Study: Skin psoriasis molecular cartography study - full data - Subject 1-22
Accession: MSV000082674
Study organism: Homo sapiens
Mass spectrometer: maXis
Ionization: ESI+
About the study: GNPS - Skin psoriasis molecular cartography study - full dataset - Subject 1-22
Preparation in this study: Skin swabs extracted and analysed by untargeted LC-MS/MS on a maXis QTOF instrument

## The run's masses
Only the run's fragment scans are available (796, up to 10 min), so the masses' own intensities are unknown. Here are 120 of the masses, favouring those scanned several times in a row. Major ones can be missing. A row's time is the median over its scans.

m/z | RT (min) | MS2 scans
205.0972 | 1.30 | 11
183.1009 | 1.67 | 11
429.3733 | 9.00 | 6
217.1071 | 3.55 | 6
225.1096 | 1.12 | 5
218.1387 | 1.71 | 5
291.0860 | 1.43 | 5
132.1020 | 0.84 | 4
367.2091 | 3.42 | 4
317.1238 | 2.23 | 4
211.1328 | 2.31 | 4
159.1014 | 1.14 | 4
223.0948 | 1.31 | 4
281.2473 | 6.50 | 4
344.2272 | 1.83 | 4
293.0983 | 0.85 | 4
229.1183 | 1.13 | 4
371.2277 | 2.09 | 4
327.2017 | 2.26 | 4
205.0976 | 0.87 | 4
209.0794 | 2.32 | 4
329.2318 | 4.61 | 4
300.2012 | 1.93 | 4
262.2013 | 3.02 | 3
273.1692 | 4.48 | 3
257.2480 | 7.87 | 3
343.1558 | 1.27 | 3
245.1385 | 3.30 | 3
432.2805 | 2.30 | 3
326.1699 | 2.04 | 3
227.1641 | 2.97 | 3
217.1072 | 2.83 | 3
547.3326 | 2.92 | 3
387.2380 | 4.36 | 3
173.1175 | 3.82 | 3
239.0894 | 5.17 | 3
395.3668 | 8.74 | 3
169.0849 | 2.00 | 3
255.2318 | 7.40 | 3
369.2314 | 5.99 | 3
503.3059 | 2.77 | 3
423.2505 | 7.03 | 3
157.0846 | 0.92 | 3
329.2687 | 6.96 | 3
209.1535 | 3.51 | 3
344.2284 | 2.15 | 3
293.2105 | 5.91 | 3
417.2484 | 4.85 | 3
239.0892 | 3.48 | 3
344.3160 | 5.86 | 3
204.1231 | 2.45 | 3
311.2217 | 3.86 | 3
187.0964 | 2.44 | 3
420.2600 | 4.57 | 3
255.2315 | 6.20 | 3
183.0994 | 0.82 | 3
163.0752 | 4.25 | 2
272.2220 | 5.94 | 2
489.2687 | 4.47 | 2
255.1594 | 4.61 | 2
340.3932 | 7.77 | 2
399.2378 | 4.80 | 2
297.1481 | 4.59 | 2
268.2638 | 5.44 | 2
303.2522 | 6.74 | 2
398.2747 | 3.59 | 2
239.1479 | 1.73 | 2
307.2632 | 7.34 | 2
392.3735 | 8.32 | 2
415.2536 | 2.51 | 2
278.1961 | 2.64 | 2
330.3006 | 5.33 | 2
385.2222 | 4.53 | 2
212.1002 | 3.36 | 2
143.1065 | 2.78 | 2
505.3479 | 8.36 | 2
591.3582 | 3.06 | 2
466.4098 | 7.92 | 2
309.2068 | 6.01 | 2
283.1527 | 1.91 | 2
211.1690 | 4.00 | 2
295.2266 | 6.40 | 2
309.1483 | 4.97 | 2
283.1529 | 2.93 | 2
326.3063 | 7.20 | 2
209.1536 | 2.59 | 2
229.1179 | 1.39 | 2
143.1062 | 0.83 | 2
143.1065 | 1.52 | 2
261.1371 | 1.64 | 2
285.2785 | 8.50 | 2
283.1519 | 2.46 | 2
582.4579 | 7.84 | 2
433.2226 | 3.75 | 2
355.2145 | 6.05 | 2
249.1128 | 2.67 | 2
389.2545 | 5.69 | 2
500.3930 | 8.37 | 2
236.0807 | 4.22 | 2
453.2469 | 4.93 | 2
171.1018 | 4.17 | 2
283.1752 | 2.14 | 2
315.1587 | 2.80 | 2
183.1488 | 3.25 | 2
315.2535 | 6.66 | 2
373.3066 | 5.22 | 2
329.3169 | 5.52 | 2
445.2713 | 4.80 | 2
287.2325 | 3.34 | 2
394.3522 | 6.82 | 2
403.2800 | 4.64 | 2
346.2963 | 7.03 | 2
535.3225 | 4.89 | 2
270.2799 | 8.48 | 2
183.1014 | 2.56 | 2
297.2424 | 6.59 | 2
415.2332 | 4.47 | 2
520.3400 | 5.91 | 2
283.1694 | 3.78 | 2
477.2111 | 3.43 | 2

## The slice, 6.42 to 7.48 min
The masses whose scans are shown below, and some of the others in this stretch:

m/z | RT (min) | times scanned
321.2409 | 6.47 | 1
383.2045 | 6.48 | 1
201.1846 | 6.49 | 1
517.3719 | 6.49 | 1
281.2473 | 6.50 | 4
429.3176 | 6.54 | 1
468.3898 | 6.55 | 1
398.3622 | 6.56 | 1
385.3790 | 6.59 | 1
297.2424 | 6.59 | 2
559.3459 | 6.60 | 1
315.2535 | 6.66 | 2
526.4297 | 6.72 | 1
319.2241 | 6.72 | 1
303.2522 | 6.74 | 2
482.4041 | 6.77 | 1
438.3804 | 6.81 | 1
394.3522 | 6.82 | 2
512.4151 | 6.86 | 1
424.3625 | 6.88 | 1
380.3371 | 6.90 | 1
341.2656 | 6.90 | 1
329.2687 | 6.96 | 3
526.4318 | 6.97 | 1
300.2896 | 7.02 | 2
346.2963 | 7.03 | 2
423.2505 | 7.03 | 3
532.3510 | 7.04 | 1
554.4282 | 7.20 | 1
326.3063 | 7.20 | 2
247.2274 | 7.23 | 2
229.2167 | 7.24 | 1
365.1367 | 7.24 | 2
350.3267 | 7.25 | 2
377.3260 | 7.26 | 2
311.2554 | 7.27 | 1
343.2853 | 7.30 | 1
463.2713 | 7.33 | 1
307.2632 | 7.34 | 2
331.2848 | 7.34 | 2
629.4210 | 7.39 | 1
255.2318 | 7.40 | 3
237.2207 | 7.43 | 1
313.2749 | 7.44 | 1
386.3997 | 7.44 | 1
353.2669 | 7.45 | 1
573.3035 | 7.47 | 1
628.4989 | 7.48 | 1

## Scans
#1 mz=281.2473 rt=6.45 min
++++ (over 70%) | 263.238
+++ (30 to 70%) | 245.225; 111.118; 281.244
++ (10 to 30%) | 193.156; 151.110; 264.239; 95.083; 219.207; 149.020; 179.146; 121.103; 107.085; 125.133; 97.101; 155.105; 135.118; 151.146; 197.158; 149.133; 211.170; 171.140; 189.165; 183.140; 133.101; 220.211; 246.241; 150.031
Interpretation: Composition C18H33O2+; not identified further. A better scan would help confirm this.

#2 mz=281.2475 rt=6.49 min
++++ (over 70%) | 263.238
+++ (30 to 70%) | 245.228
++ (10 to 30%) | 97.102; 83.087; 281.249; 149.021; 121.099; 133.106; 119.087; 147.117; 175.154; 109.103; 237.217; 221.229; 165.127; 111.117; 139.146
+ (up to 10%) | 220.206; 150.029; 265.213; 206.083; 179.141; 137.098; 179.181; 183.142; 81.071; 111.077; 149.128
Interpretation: Composition C18H33O2+; not identified further. A better scan would help confirm this.

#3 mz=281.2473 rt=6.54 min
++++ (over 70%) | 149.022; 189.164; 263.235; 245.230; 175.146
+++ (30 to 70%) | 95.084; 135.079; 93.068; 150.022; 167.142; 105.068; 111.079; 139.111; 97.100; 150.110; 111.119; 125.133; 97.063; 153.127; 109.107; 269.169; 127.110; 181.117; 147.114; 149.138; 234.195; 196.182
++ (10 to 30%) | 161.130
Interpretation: Losses from the precursor: H2O to 263.235. Fragments with one fitting formula: 125.133 C9H17+, 97.100 C7H13+. No confident formula. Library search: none.

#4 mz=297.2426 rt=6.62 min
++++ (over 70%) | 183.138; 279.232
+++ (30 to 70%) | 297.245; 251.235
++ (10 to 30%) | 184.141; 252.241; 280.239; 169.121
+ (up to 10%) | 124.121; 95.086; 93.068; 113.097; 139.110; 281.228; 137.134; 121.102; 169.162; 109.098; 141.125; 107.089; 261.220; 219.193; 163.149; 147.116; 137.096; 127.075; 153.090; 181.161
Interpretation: Ion C18H33O3+, likely [M+H]+ of C18H32O3; structure open. Estimated probability 0.81.
Peak assignments: 95.086 = C7H11+ | 121.102 = C9H13+ | 127.075 = C7H11O2+ | 137.096 = C9H13O+ | 147.116 = C11H15+ | 153.090 = C9H13O2+ | 169.121 = C10H17O2+ | 183.138 = C11H19O2+ | 261.220 = C18H29O+ loss of 2 H2O | 279.232 = C18H31O2+ loss of H2O | 297.245 = C18H33O3+ (precursor)

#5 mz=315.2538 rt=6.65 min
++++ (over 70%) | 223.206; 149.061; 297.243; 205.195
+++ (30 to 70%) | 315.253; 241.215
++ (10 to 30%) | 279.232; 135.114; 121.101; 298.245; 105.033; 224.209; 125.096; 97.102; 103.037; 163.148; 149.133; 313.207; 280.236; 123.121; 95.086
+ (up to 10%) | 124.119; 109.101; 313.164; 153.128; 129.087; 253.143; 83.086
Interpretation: Tentatively the lipid MG 15:1 (C18H34O4, [M+H]+). Estimated probability 0.52.
Peak assignments: 83.086 = C6H11+ | 95.086 = C7H11+ | 105.033 = C7H5O+ | 109.101 = C8H13+ | 121.101 = C9H13+ | 125.096 = C8H13O+ | 149.133 = C11H17+ | 153.128 = C10H17O+ | 163.148 = C12H19+ | 205.195 = C15H25+ | 223.206 = C15H27O+ loss of C3H8O3 | 241.215 = C15H29O2+ loss of C3H6O2 | 279.232 = C18H31O2+ loss of 2 H2O | 297.243 = C18H33O3+ loss of H2O | 315.253 = C18H35O4+ (precursor)

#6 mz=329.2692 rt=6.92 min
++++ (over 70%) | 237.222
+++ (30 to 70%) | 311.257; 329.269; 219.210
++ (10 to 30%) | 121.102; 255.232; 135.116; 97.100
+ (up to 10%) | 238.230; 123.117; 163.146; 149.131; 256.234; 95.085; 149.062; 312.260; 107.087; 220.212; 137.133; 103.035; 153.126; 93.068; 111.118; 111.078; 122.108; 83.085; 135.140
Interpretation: Probably MG 16:1, C19H36O4, as [M+H]+. Estimated probability 0.77.
Peak assignments: 95.085 = C7H11+ | 97.100 = C7H13+ | 121.102 = C9H13+ | 123.117 = C9H15+ | 135.116 = C10H15+ | 137.133 = C10H17+ | 153.126 = C10H17O+ | 219.210 = C16H27+ | 237.222 = C16H29O+ loss of C3H8O3 | 255.232 = C16H31O2+ loss of C3H6O2 | 311.257 = C19H35O3+ loss of H2O | 329.269 = C19H37O4+ (precursor)

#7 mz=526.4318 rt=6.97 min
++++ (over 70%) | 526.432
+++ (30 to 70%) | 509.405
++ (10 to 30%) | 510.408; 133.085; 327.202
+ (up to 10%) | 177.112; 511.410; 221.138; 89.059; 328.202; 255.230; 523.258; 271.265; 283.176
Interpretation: Ion C27H60NO8+, likely [M+NH4]+ of C27H56O8; structure open. Estimated probability 0.89. Likely class: Organooxygen compounds.
Candidates for C27H56O8 [M+NH4]+, with the chance of each: 23% CCCCCCCCCCCCCOCCOCCOCCOCCOCCOCCOCCO | 16% CC(C)CCCCCCCCCCOCCOCCOCCOCCOCCOCCOCCO | 61% not listed
Peak assignments: 255.230 = C16H31O2+ | 327.202 = C14H31O8+ | 509.405 = C27H57O8+ loss of NH3 | 526.432 = C27H60NO8+ (precursor)

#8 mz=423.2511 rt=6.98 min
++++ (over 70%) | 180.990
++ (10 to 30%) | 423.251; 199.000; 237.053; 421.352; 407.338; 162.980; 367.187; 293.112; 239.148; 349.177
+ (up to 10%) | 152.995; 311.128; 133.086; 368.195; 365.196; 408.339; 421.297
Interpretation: Likely dibutyl 2-dibutoxyphosphorylbutanedioate, CCCCOC(=O)CC(C(=O)OCCCC)P(=O)(OCCCC)OCCCC (C20H39O7P, [M+H]+). Estimated probability 0.74.
Candidates for C20H39O7P [M+H]+, with the chance of each: 74% dibutyl 2-dibutoxyphosphorylbutanedioate, CCCCOC(=O)CC(C(=O)OCCCC)P(=O)(OCCCC)OCCCC | 26% not listed
Peak assignments: 133.086 = C6H13O3+ | 152.995 = C3H6O5P+ | 180.990 = C4H6O6P+ | 199.000 = C4H8O7P+ | 237.053 = C8H14O6P+ | 293.112 = C12H22O6P+ | 349.177 = C16H30O6P+ loss of C4H10O | 367.187 = C16H32O7P+ loss of C4H8 | 423.251 = C20H40O7P+ (precursor)

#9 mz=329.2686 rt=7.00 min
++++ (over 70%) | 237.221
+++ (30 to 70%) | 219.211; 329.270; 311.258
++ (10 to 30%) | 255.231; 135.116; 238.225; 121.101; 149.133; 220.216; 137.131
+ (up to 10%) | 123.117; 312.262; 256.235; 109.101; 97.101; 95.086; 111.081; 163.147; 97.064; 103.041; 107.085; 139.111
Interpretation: Composition C19H37O4+; not identified further. Estimated probability 1.00.
Peak assignments: 95.086 = C7H11+ | 97.064 = C6H9O+ | 97.101 = C7H13+ | 109.101 = C8H13+ | 111.081 = C7H11O+ | 121.101 = C9H13+ | 123.117 = C9H15+ | 135.116 = C10H15+ | 137.131 = C10H17+ | 149.133 = C11H17+ | 163.147 = C12H19+ | 219.211 = C16H27+ | 237.221 = C16H29O+ loss of C3H8O3 | 255.231 = C16H31O2+ loss of C3H6O2 | 311.258 = C19H35O3+ loss of H2O | 329.270 = C19H37O4+ (precursor)

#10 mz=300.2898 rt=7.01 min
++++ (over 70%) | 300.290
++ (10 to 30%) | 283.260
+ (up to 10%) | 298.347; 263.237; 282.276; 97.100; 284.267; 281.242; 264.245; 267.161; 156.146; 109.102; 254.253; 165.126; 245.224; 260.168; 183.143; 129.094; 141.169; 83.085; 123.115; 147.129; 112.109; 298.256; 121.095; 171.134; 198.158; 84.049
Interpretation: Composition C18H38NO2+; not identified further.

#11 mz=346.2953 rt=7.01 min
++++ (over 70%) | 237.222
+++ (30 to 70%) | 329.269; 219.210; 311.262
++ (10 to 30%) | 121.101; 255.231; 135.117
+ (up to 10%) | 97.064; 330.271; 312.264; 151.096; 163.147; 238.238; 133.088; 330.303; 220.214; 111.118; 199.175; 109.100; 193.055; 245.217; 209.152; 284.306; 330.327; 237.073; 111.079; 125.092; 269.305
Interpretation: Elutes with scan 6, and the two masses fit one molecule, C19H36O4, as [M+H]+ there and [M+NH4]+ here. So this ion is probably C19H40NO4+.
Peak assignments: 97.064 = C6H9O+ | 109.100 = C8H13+ | 111.079 = C7H11O+ | 121.101 = C9H13+ | 135.117 = C10H15+ | 151.096 = C6H15O4+ | 163.147 = C12H19+ | 219.210 = C16H27+ | 237.222 = C16H29O+ | 255.231 = C16H31O2+ loss of C3H9NO2 | 329.269 = C19H37O4+ loss of NH3

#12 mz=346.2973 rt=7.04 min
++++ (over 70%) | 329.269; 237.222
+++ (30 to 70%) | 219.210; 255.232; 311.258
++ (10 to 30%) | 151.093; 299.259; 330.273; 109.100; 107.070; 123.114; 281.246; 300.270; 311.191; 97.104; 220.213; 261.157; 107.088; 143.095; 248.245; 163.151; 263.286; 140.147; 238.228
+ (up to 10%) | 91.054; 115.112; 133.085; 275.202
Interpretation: Elutes with scan 6, and together they fit one molecule, C19H36O4, as [M+H]+ there and [M+NH4]+ here. The ion is then C19H40NO4+.
Peak assignments: 91.054 = C7H7+ | 107.070 = C4H11O3+ | 115.112 = C7H15O+ | 219.210 = C16H27+ | 237.222 = C16H29O+ | 255.232 = C16H31O2+ loss of C3H9NO2 | 281.246 = C18H33O2+ | 299.259 = C18H35O3+ loss of CH5NO | 311.258 = C19H35O3+ loss of H2O + NH3 | 329.269 = C19H37O4+ loss of NH3

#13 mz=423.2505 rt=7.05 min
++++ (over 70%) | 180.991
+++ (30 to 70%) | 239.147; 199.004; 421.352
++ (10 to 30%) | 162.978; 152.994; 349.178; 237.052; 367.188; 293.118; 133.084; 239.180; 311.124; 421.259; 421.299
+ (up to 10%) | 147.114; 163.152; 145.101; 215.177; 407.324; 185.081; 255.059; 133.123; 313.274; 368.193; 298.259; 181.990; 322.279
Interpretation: [M+H]+ of C20H39O7P; best candidate, uncertain: dibutyl 2-dibutoxyphosphorylbutanedioate, CCCCOC(=O)CC(C(=O)OCCCC)P(=O)(OCCCC)OCCCC. Estimated probability 0.59.
Candidates for C20H39O7P [M+H]+, with the chance of each: 59% dibutyl 2-dibutoxyphosphorylbutanedioate, CCCCOC(=O)CC(C(=O)OCCCC)P(=O)(OCCCC)OCCCC | 9% (1,4-dioctoxy-1,4-dioxobutan-2-yl)phosphonic acid, CCCCCCCCOC(=O)CC(C(=O)OCCCCCCCC)P(=O)(O)O | 4% 2-dioctoxyphosphorylbutanedioic acid, CCCCCCCCOP(=O)(OCCCCCCCC)C(CC(=O)O)C(=O)O | 28% not listed
Peak assignments: 133.123 = C7H17O2+ | 145.101 = C11H13+ | 152.994 = C3H6O5P+ | 162.978 = C4H4O5P+ | 180.991 = C4H6O6P+ | 185.081 = C9H13O4+ | 237.052 = C8H14O6P+ | 239.180 = C18H23+ | 311.124 = C12H24O7P+ | 313.274 = C19H37O3+ | 349.178 = C16H30O6P+ loss of C4H10O | 367.188 = C16H32O7P+ loss of C4H8

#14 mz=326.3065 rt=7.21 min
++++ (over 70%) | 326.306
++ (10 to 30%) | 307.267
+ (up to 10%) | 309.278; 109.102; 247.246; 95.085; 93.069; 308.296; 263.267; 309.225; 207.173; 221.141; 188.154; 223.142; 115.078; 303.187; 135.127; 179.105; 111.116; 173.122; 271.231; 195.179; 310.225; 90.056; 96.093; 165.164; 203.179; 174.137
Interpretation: Composition C20H40NO2+; not identified further.

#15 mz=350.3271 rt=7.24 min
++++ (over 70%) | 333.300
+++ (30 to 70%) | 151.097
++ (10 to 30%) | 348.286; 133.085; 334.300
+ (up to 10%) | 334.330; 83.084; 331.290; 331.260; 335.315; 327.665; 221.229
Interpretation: Ion formula probably C19H44NO4+. A better scan would help confirm this. Estimated probability 0.74.
Candidates for C19H40O4 [M+NH4]+, with the chance of each: 24% 2-[2-(2-tridecoxyethoxy)ethoxy]ethanol, CCCCCCCCCCCCCOCCOCCOCCO | 5% 2-[2-(2-tridecan-2-yloxyethoxy)ethoxy]ethanol, CCCCCCCCCCCC(C)OCCOCCOCCO | 71% not listed
Peak assignments: 151.097 = C6H15O4+ | 333.300 = C19H41O4+ loss of NH3

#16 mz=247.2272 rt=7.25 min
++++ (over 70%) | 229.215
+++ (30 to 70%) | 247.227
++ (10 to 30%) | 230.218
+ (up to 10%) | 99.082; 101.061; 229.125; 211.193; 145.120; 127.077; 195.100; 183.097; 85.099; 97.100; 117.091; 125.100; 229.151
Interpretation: Ion formula probably C14H31O3+. Another ion of the same compound would help confirm this. Estimated probability 0.78.
Peak assignments: 99.082 = C6H11O+ | 101.061 = C5H9O2+ | 229.215 = C14H29O2+ loss of H2O | 247.227 = C14H31O3+ (precursor)

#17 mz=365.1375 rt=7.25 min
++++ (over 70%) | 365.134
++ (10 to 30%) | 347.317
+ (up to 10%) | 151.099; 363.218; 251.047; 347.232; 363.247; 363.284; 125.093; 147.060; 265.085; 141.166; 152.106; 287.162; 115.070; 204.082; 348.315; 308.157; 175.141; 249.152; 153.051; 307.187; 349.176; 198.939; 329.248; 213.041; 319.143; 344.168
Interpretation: No confident formula. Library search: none.

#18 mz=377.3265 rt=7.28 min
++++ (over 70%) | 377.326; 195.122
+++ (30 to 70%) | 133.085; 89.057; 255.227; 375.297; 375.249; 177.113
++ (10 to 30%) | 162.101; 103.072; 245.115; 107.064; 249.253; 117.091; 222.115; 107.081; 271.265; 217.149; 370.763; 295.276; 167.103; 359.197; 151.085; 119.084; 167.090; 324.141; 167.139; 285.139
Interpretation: Ion formula probably C21H45O5+.

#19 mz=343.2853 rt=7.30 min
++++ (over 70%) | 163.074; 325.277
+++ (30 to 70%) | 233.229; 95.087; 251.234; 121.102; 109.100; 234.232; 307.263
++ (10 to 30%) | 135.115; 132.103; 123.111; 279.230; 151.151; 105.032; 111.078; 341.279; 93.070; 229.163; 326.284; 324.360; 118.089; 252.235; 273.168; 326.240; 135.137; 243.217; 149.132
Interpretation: Composition C20H39O4+; not identified further. A better scan would help confirm this.

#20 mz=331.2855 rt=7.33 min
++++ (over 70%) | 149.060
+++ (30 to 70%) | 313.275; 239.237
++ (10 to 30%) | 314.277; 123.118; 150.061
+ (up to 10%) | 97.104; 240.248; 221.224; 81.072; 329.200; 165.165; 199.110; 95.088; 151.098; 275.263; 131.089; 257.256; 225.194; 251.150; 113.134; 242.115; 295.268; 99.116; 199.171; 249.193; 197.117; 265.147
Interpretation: Composition C19H39O4+; not identified further. A better scan would help confirm this.

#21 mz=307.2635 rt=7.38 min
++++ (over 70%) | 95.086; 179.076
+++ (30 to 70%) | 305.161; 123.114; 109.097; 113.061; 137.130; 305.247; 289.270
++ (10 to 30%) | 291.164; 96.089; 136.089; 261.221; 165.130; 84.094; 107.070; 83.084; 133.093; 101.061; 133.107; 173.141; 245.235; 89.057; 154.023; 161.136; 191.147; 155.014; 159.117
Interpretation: Losses from the precursor: C2H6O to 261.221. Fragments with one fitting formula: 113.061 C6H9O2+, 107.070 C4H11O3+, 95.086 C7H11+, 83.084 C6H11+. No confident formula. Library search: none.

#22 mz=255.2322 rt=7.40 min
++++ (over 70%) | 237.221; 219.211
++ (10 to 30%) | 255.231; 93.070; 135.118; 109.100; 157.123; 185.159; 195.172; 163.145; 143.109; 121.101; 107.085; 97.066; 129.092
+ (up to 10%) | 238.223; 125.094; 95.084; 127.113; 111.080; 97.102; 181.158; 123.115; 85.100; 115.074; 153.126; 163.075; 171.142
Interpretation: Probably FA 16:1, C16H30O2, as [M+H]+. Estimated probability 0.81.
Peak assignments: 85.100 = C6H13+ | 93.070 = C7H9+ | 95.084 = C7H11+ | 97.066 = C6H9O+ | 97.102 = C7H13+ | 107.085 = C8H11+ | 109.100 = C8H13+ | 111.080 = C7H11O+ | 115.074 = C6H11O2+ | 121.101 = C9H13+ | 157.123 = C9H17O2+ loss of C7H14 | 181.158 = C12H21O+ loss of C4H10O | 219.211 = C16H27+ loss of 2 H2O | 237.221 = C16H29O+ loss of H2O | 255.231 = C16H31O2+ (precursor)

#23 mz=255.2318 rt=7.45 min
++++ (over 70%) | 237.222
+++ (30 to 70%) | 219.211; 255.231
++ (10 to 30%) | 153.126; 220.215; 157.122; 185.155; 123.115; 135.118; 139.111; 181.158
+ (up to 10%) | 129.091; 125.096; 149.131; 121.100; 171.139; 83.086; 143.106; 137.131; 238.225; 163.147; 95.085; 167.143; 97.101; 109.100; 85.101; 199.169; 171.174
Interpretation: Composition C16H31O2+; not identified further. Estimated probability 1.00.
Peak assignments: 83.086 = C6H11+ | 85.101 = C6H13+ | 95.085 = C7H11+ | 97.101 = C7H13+ | 109.100 = C8H13+ | 121.100 = C9H13+ | 125.096 = C8H13O+ | 129.091 = C7H13O2+ | 135.118 = C10H15+ | 139.111 = C9H15O+ | 143.106 = C8H15O2+ | 153.126 = C10H17O+ | 157.122 = C9H17O2+ loss of C7H14 | 167.143 = C11H19O+ loss of C5H12O | 171.139 = C10H19O2+ loss of C6H12 | 171.174 = C11H23O+ loss of C5H8O | 181.158 = C12H21O+ loss of C4H10O | 199.169 = C12H23O2+ loss of C4H8 | 219.211 = C16H27+ loss of 2 H2O | 237.222 = C16H29O+ loss of H2O | 255.231 = C16H31O2+ (precursor)

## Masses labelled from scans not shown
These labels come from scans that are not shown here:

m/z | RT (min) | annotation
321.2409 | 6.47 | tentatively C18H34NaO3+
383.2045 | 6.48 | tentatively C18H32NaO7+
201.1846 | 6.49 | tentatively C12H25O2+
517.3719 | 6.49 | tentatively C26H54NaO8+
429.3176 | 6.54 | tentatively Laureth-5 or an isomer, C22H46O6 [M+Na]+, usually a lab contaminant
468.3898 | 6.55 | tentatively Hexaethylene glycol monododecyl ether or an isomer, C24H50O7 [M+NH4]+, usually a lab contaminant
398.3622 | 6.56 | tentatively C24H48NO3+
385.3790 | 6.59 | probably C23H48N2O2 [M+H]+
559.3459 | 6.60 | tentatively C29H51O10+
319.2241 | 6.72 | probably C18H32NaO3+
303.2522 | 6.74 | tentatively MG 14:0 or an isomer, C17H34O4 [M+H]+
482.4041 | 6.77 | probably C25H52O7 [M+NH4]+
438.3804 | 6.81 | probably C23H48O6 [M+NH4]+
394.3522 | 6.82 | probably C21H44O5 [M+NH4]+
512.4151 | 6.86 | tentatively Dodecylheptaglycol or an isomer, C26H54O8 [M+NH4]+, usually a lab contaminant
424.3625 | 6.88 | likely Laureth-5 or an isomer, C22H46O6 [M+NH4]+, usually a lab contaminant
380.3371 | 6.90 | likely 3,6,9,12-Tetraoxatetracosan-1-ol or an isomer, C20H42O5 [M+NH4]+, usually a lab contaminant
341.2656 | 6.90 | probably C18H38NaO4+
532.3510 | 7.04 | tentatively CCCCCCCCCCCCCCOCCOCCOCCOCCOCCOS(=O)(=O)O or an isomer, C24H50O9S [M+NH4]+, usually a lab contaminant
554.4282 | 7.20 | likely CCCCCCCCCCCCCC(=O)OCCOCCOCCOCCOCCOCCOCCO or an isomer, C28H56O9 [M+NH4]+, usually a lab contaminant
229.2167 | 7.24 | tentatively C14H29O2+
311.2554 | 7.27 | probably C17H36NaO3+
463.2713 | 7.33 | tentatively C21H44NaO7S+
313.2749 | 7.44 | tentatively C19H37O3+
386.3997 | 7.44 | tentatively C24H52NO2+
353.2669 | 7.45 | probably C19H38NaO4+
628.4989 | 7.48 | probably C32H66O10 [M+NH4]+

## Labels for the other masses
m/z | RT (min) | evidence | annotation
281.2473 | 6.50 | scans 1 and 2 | probably C18H33O2+
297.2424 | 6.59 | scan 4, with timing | probably [M+H-H2O]+ of the molecule that gives 315.2535 (tentatively MG 15:1)
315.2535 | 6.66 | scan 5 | tentatively MG 15:1, C18H34O4 [M+H]+
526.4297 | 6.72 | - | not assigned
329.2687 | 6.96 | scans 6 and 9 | likely MG 16:1, C19H36O4 [M+H]+
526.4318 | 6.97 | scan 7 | probably C27H56O8 [M+NH4]+
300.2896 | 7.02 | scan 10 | probably C18H38NO2+
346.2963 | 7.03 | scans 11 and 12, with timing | probably [M+NH4]+ of the molecule that gives 329.2687 (likely MG 16:1)
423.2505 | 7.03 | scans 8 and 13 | likely dibutyl 2-dibutoxyphosphorylbutanedioate, C20H39O7P [M+H]+, usually a lab contaminant
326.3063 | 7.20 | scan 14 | probably C20H40NO2+
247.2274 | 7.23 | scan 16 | tentatively C14H31O3+
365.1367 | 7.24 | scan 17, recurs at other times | not assigned (perhaps background, or a peak's tail)
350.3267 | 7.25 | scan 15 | tentatively C19H44NO4+
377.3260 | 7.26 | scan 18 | tentatively C21H45O5+
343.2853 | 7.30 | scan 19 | probably C20H39O4+
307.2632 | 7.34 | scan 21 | not assigned
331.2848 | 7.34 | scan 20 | probably C19H39O4+
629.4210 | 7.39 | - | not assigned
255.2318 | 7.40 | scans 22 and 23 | likely FA 16:1, C16H30O2 [M+H]+
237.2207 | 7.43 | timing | probably [M+H-H2O]+ of the molecule that gives 255.2318 (likely FA 16:1)
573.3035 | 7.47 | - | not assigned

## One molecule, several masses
- At 6.66 min, 2 masses probably come from one molecule, tentatively MG 15:1 (C18H34O4): 315.2535 [M+H]+ and 297.2424 [M+H-H2O]+.
- At 6.96 min, 2 masses probably come from one molecule, likely MG 16:1 (C19H36O4): 329.2687 [M+H]+ and 346.2963 [M+NH4]+.
- At 7.40 min, 2 masses probably come from one molecule, likely FA 16:1 (C16H30O2): 255.2318 [M+H]+ and 237.2207 [M+H-H2O]+.